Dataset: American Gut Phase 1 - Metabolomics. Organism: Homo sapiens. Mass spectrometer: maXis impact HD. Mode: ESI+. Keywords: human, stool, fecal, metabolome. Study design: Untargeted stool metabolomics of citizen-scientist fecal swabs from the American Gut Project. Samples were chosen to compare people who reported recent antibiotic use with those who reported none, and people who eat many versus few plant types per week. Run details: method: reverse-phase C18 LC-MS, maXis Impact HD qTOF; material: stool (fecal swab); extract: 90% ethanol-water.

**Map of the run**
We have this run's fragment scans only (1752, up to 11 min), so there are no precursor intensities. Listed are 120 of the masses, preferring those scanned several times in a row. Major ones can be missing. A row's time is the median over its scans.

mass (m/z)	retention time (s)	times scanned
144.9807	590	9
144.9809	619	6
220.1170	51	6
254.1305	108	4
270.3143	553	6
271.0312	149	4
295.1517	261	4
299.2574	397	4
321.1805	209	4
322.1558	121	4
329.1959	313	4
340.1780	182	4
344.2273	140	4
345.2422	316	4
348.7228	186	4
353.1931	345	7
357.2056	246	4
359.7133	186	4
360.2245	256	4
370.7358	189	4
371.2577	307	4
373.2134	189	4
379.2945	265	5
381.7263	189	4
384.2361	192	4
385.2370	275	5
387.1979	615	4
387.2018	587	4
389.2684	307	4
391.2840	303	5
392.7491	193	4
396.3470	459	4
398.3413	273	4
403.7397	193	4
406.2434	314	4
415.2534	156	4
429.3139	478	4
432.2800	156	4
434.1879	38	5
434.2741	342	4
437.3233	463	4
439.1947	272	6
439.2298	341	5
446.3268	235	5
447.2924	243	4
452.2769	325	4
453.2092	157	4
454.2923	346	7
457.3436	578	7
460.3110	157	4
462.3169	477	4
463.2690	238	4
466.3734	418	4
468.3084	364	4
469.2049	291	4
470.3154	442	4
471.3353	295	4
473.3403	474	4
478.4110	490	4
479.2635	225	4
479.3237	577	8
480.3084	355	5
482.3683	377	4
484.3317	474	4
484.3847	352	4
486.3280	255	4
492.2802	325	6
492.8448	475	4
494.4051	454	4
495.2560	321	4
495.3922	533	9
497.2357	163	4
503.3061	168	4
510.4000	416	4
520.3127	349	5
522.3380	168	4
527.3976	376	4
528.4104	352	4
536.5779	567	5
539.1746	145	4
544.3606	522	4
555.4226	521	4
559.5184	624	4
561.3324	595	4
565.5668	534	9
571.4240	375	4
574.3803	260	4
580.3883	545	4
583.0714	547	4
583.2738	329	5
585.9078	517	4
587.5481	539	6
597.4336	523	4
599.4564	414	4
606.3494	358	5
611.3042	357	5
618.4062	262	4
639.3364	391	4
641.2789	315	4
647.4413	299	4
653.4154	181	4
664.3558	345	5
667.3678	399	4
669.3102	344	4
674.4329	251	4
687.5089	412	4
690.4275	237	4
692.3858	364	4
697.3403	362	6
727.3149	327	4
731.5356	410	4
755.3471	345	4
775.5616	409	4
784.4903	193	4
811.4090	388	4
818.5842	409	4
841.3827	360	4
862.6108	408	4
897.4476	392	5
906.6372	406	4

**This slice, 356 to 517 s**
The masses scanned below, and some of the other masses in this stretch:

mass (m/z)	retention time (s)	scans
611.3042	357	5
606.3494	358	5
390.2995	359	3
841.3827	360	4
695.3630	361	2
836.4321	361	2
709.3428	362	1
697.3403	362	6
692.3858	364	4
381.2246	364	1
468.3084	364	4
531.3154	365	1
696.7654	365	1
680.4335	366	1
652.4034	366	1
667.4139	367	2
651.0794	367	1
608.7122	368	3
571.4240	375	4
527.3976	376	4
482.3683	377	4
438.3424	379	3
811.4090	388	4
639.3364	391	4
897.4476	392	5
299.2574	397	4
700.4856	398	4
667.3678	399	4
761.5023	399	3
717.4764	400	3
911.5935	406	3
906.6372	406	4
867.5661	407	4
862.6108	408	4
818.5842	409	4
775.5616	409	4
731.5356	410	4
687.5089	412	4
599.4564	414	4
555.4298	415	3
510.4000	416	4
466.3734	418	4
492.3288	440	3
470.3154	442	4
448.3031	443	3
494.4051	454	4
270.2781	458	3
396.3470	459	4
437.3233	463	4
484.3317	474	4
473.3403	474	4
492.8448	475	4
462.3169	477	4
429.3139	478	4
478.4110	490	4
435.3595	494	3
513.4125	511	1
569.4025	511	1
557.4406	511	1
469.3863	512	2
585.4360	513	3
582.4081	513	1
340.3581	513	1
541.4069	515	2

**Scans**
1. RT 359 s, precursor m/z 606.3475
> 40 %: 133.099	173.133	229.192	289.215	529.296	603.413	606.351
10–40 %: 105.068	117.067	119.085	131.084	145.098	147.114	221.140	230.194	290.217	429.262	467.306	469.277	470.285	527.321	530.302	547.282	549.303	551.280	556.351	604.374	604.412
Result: Tentative composition C29H52NO12+. This scan alone may not settle the call. Much of the strong signal is not assigned to this ion.

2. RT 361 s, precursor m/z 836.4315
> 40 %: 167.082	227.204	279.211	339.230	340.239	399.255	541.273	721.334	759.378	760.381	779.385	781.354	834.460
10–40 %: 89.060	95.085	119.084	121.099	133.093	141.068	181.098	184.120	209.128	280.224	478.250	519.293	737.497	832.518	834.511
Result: Tentative composition C39H66NO18+. This scan alone may not settle the call.

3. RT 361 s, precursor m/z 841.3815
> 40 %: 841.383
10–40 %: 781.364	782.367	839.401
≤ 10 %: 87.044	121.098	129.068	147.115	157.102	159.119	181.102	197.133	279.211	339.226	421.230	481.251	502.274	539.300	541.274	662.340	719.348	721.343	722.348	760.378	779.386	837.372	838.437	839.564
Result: Tentative composition C39H62NaO18+. This ion alone may not settle the call.
Peaks: 841.383 precursor; 779.386 C38H60NaO15+; 541.274 C29H42NaO8+; 279.211 C21H27+; 197.133 C15H17+; 181.102 C14H13+; 87.044 C4H7O2+

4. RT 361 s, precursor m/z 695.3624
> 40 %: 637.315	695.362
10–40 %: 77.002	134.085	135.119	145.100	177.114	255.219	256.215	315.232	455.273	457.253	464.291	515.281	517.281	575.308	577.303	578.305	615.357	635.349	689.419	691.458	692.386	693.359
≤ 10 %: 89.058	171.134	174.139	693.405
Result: Tentative composition C36H55O13+. This scan alone may not settle the call.

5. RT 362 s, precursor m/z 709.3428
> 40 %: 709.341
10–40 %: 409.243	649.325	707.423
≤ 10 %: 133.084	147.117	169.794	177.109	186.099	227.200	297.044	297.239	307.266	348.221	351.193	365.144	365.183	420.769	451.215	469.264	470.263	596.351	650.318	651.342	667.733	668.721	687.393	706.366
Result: Tentative composition C34H54NaO14+. This scan alone may not settle the call.

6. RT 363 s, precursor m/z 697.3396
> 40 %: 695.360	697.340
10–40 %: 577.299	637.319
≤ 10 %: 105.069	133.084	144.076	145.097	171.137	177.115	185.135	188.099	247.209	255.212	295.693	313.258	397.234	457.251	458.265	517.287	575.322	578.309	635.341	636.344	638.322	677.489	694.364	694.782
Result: Tentative composition C33H54NaO14+. This scan alone may not settle the call.

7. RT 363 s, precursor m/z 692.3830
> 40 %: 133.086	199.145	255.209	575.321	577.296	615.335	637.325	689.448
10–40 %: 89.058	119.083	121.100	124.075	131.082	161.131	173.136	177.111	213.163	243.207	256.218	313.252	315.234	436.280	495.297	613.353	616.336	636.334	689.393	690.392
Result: Tentative composition C33H58NO14+. This scan alone may not settle the call.

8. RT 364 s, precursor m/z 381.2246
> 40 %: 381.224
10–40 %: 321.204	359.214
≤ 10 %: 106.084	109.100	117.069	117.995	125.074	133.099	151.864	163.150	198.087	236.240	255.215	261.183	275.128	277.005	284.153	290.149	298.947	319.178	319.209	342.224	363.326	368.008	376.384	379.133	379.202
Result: Tentative composition C19H34NaO6+.

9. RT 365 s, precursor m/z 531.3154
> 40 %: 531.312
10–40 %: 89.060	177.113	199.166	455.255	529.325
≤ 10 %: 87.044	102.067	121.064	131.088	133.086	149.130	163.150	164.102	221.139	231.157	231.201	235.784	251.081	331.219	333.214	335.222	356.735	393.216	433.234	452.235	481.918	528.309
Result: Tentative composition C27H47O10+. This scan alone may not settle the call.

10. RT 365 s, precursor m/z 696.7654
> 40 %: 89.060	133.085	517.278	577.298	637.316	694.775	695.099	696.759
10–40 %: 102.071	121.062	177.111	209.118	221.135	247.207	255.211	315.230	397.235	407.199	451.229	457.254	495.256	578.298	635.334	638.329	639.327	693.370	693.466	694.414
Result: By mass alone: 89.060 C4H9O2+. Commonly read as 89.060 (polyethylene glycol unit), though other structures fit. No formula scored well. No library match.

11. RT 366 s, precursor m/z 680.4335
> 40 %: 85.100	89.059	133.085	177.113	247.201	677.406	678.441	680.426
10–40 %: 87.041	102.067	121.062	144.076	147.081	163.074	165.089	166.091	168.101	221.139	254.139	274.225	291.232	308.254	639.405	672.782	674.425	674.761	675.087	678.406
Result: By mass alone: 144.076 C5H10N3O2+, 89.059 C4H9O2+. Commonly read as 89.059 (polyethylene glycol unit), though other structures fit. No formula scored well. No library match.

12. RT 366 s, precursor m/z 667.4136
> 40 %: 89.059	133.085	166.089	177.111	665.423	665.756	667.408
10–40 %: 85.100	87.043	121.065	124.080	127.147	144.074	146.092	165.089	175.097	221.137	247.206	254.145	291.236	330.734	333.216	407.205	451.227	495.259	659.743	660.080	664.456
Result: By mass alone: 121.065 C8H9O+, 89.059 C4H9O2+, 85.100 C6H13+. Commonly read as 89.059 (polyethylene glycol unit), though other structures fit. No formula scored well. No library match.

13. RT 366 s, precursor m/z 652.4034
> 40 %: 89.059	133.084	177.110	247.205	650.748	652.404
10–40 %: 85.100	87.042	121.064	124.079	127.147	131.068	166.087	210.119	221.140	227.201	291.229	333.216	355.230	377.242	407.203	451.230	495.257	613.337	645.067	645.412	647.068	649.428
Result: Tentative composition C35H58NO10+. This spectrum alone may not be enough to confirm it.

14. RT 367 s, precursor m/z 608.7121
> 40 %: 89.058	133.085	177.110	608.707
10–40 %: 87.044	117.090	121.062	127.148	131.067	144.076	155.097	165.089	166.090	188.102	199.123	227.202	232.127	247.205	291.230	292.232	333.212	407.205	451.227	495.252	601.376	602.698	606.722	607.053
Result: By mass alone: 127.148 C9H19+, 87.044 C4H7O2+. No formula scored well. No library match.

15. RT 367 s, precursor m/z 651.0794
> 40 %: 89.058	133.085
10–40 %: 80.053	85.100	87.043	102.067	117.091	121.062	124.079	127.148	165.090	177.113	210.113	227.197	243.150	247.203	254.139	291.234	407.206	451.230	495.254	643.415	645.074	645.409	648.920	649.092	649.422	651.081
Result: By mass alone: 127.148 C9H19+, 87.043 C4H7O2+. No formula scored well. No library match.

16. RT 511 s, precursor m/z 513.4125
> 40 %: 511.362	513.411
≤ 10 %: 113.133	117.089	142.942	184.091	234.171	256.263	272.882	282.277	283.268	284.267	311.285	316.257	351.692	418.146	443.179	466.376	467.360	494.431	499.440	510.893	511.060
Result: Tentative composition C28H58NaO6+. This ion alone may not settle the call.

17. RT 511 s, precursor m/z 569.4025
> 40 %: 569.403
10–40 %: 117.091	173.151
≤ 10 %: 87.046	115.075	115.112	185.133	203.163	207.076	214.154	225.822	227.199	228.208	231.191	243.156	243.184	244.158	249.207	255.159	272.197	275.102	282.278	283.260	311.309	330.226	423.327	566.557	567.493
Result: Tentative composition C30H58NaO8+. This scan alone may not settle the call.

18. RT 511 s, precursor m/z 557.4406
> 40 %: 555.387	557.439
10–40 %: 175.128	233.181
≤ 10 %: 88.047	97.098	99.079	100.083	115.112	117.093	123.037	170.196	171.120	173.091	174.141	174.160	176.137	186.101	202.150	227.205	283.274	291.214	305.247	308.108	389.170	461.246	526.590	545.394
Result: Tentative composition C30H62NaO7+. This ion alone may not settle the call.

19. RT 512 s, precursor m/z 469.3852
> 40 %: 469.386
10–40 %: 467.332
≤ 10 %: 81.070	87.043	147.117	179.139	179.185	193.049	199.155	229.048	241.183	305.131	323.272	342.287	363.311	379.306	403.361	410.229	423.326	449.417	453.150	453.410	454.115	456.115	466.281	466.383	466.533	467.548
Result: Tentative composition C26H54NaO5+. This ion alone may not settle the call.

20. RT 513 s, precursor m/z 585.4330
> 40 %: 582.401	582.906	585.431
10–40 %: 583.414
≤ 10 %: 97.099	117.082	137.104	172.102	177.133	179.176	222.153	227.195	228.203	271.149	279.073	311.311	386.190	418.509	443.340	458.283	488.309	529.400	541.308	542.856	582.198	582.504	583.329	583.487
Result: Tentative composition C31H62NaO8+. This scan alone may not settle the call. Much of the strong signal is not assigned to this ion.

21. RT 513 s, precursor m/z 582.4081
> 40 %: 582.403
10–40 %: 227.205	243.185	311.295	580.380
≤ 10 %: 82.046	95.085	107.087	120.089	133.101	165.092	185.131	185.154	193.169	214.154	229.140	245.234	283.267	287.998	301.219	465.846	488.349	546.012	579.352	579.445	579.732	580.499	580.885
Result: By mass alone: 165.092 C10H13O2+, 133.101 C10H13+, 95.085 C7H11+. No formula scored well. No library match.

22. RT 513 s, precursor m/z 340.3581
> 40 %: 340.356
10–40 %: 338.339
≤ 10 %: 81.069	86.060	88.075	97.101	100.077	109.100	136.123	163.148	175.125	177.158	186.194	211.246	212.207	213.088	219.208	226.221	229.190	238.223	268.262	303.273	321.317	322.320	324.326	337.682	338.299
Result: Composition C22H46NO+; not identified further. This scan alone may not settle the call.

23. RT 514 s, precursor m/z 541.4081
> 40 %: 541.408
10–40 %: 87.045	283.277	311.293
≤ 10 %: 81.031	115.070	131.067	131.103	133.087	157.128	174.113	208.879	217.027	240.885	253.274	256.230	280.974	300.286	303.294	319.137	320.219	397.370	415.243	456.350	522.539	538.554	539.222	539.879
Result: Tentative composition C29H58NaO7+. This ion alone may not settle the call.

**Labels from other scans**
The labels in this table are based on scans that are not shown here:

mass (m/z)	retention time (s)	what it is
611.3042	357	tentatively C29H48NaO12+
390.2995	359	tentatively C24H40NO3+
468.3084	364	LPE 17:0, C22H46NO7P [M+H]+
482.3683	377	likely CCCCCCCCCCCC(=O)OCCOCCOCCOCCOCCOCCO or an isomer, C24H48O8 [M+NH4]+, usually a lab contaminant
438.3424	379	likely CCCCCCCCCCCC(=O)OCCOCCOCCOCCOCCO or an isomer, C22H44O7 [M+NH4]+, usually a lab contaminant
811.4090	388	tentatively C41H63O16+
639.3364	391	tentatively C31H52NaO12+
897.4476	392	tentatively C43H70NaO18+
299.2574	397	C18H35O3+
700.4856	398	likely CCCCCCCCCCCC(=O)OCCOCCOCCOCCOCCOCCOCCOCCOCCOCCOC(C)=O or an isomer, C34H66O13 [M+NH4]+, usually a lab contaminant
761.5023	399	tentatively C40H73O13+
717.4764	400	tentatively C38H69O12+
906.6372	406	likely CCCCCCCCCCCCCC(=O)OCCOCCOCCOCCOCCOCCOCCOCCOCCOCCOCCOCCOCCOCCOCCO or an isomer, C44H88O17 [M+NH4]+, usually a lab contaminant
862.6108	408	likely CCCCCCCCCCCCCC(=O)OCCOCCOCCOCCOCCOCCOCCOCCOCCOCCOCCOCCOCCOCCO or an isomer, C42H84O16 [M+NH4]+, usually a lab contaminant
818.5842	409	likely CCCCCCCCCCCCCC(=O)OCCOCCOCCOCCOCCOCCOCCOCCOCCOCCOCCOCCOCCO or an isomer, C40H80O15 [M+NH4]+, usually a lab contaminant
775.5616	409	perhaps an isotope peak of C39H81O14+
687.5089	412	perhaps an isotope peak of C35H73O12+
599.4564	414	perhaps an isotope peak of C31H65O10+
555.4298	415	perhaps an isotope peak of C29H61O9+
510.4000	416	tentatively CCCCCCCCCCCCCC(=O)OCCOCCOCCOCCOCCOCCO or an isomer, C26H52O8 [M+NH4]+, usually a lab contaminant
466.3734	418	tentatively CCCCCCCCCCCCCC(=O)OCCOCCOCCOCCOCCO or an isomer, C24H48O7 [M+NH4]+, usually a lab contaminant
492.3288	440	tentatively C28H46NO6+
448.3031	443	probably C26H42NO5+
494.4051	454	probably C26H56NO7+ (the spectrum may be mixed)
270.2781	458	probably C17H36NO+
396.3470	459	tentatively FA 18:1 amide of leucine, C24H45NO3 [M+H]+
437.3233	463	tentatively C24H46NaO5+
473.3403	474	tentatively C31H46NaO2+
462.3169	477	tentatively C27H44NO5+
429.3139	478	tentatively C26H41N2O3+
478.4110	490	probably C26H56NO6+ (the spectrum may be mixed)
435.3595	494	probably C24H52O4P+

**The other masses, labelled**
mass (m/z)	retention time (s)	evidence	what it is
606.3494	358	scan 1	tentatively C29H52NO12+ (the spectrum may be mixed)
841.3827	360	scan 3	tentatively C39H62NaO18+
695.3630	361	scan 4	tentatively C36H55O13+
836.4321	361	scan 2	tentatively C39H66NO18+
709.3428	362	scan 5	tentatively C34H54NaO14+
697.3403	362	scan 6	tentatively C33H54NaO14+
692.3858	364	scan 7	tentatively C33H58NO14+
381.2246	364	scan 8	tentatively C19H34NaO6+
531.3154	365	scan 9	tentatively C27H47O10+
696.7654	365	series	probably an ethoxylated polymer, in a series 44.026 Da apart in neutral mass
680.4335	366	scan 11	unknown
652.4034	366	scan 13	tentatively C35H58NO10+
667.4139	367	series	probably an ethoxylated polymer, in a series 44.026 Da apart in neutral mass
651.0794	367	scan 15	unknown
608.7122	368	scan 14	unknown
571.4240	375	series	probably an ethoxylated polymer, in a series 44.026 Da apart in neutral mass
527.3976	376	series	probably an ethoxylated polymer, in a series 44.026 Da apart in neutral mass
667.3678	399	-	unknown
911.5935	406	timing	probably [M+Na]+ of the molecule that gives 906.6372 (C44H88O17), usually a lab contaminant
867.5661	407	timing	probably [M+Na]+ of the molecule that gives 862.6108 (C42H84O16), usually a lab contaminant
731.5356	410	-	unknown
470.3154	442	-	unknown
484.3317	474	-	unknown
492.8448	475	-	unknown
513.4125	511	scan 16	tentatively C28H58NaO6+
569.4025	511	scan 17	tentatively C30H58NaO8+
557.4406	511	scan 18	tentatively C30H62NaO7+
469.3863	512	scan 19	tentatively C26H54NaO5+
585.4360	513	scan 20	tentatively C31H62NaO8+ (the spectrum may be mixed)
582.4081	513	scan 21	unknown
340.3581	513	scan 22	probably C22H46NO+
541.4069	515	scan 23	tentatively C29H58NaO7+

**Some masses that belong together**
- At 406 s, 2 masses probably come from one molecule, likely CCCCCCCCCCCCCC(=O)OCCOCCOCCOCCOCCOCCOCCOCCOCCOCCOCCOCCOCCOCCOCCO or an isomer (C44H88O17), usually a lab contaminant: 906.6372 [M+NH4]+ and 911.5935 [M+Na]+.
- At 408 s, 2 masses probably come from one molecule, likely CCCCCCCCCCCCCC(=O)OCCOCCOCCOCCOCCOCCOCCOCCOCCOCCOCCOCCOCCOCCO or an isomer (C42H84O16), usually a lab contaminant: 862.6108 [M+NH4]+ and 867.5661 [M+Na]+.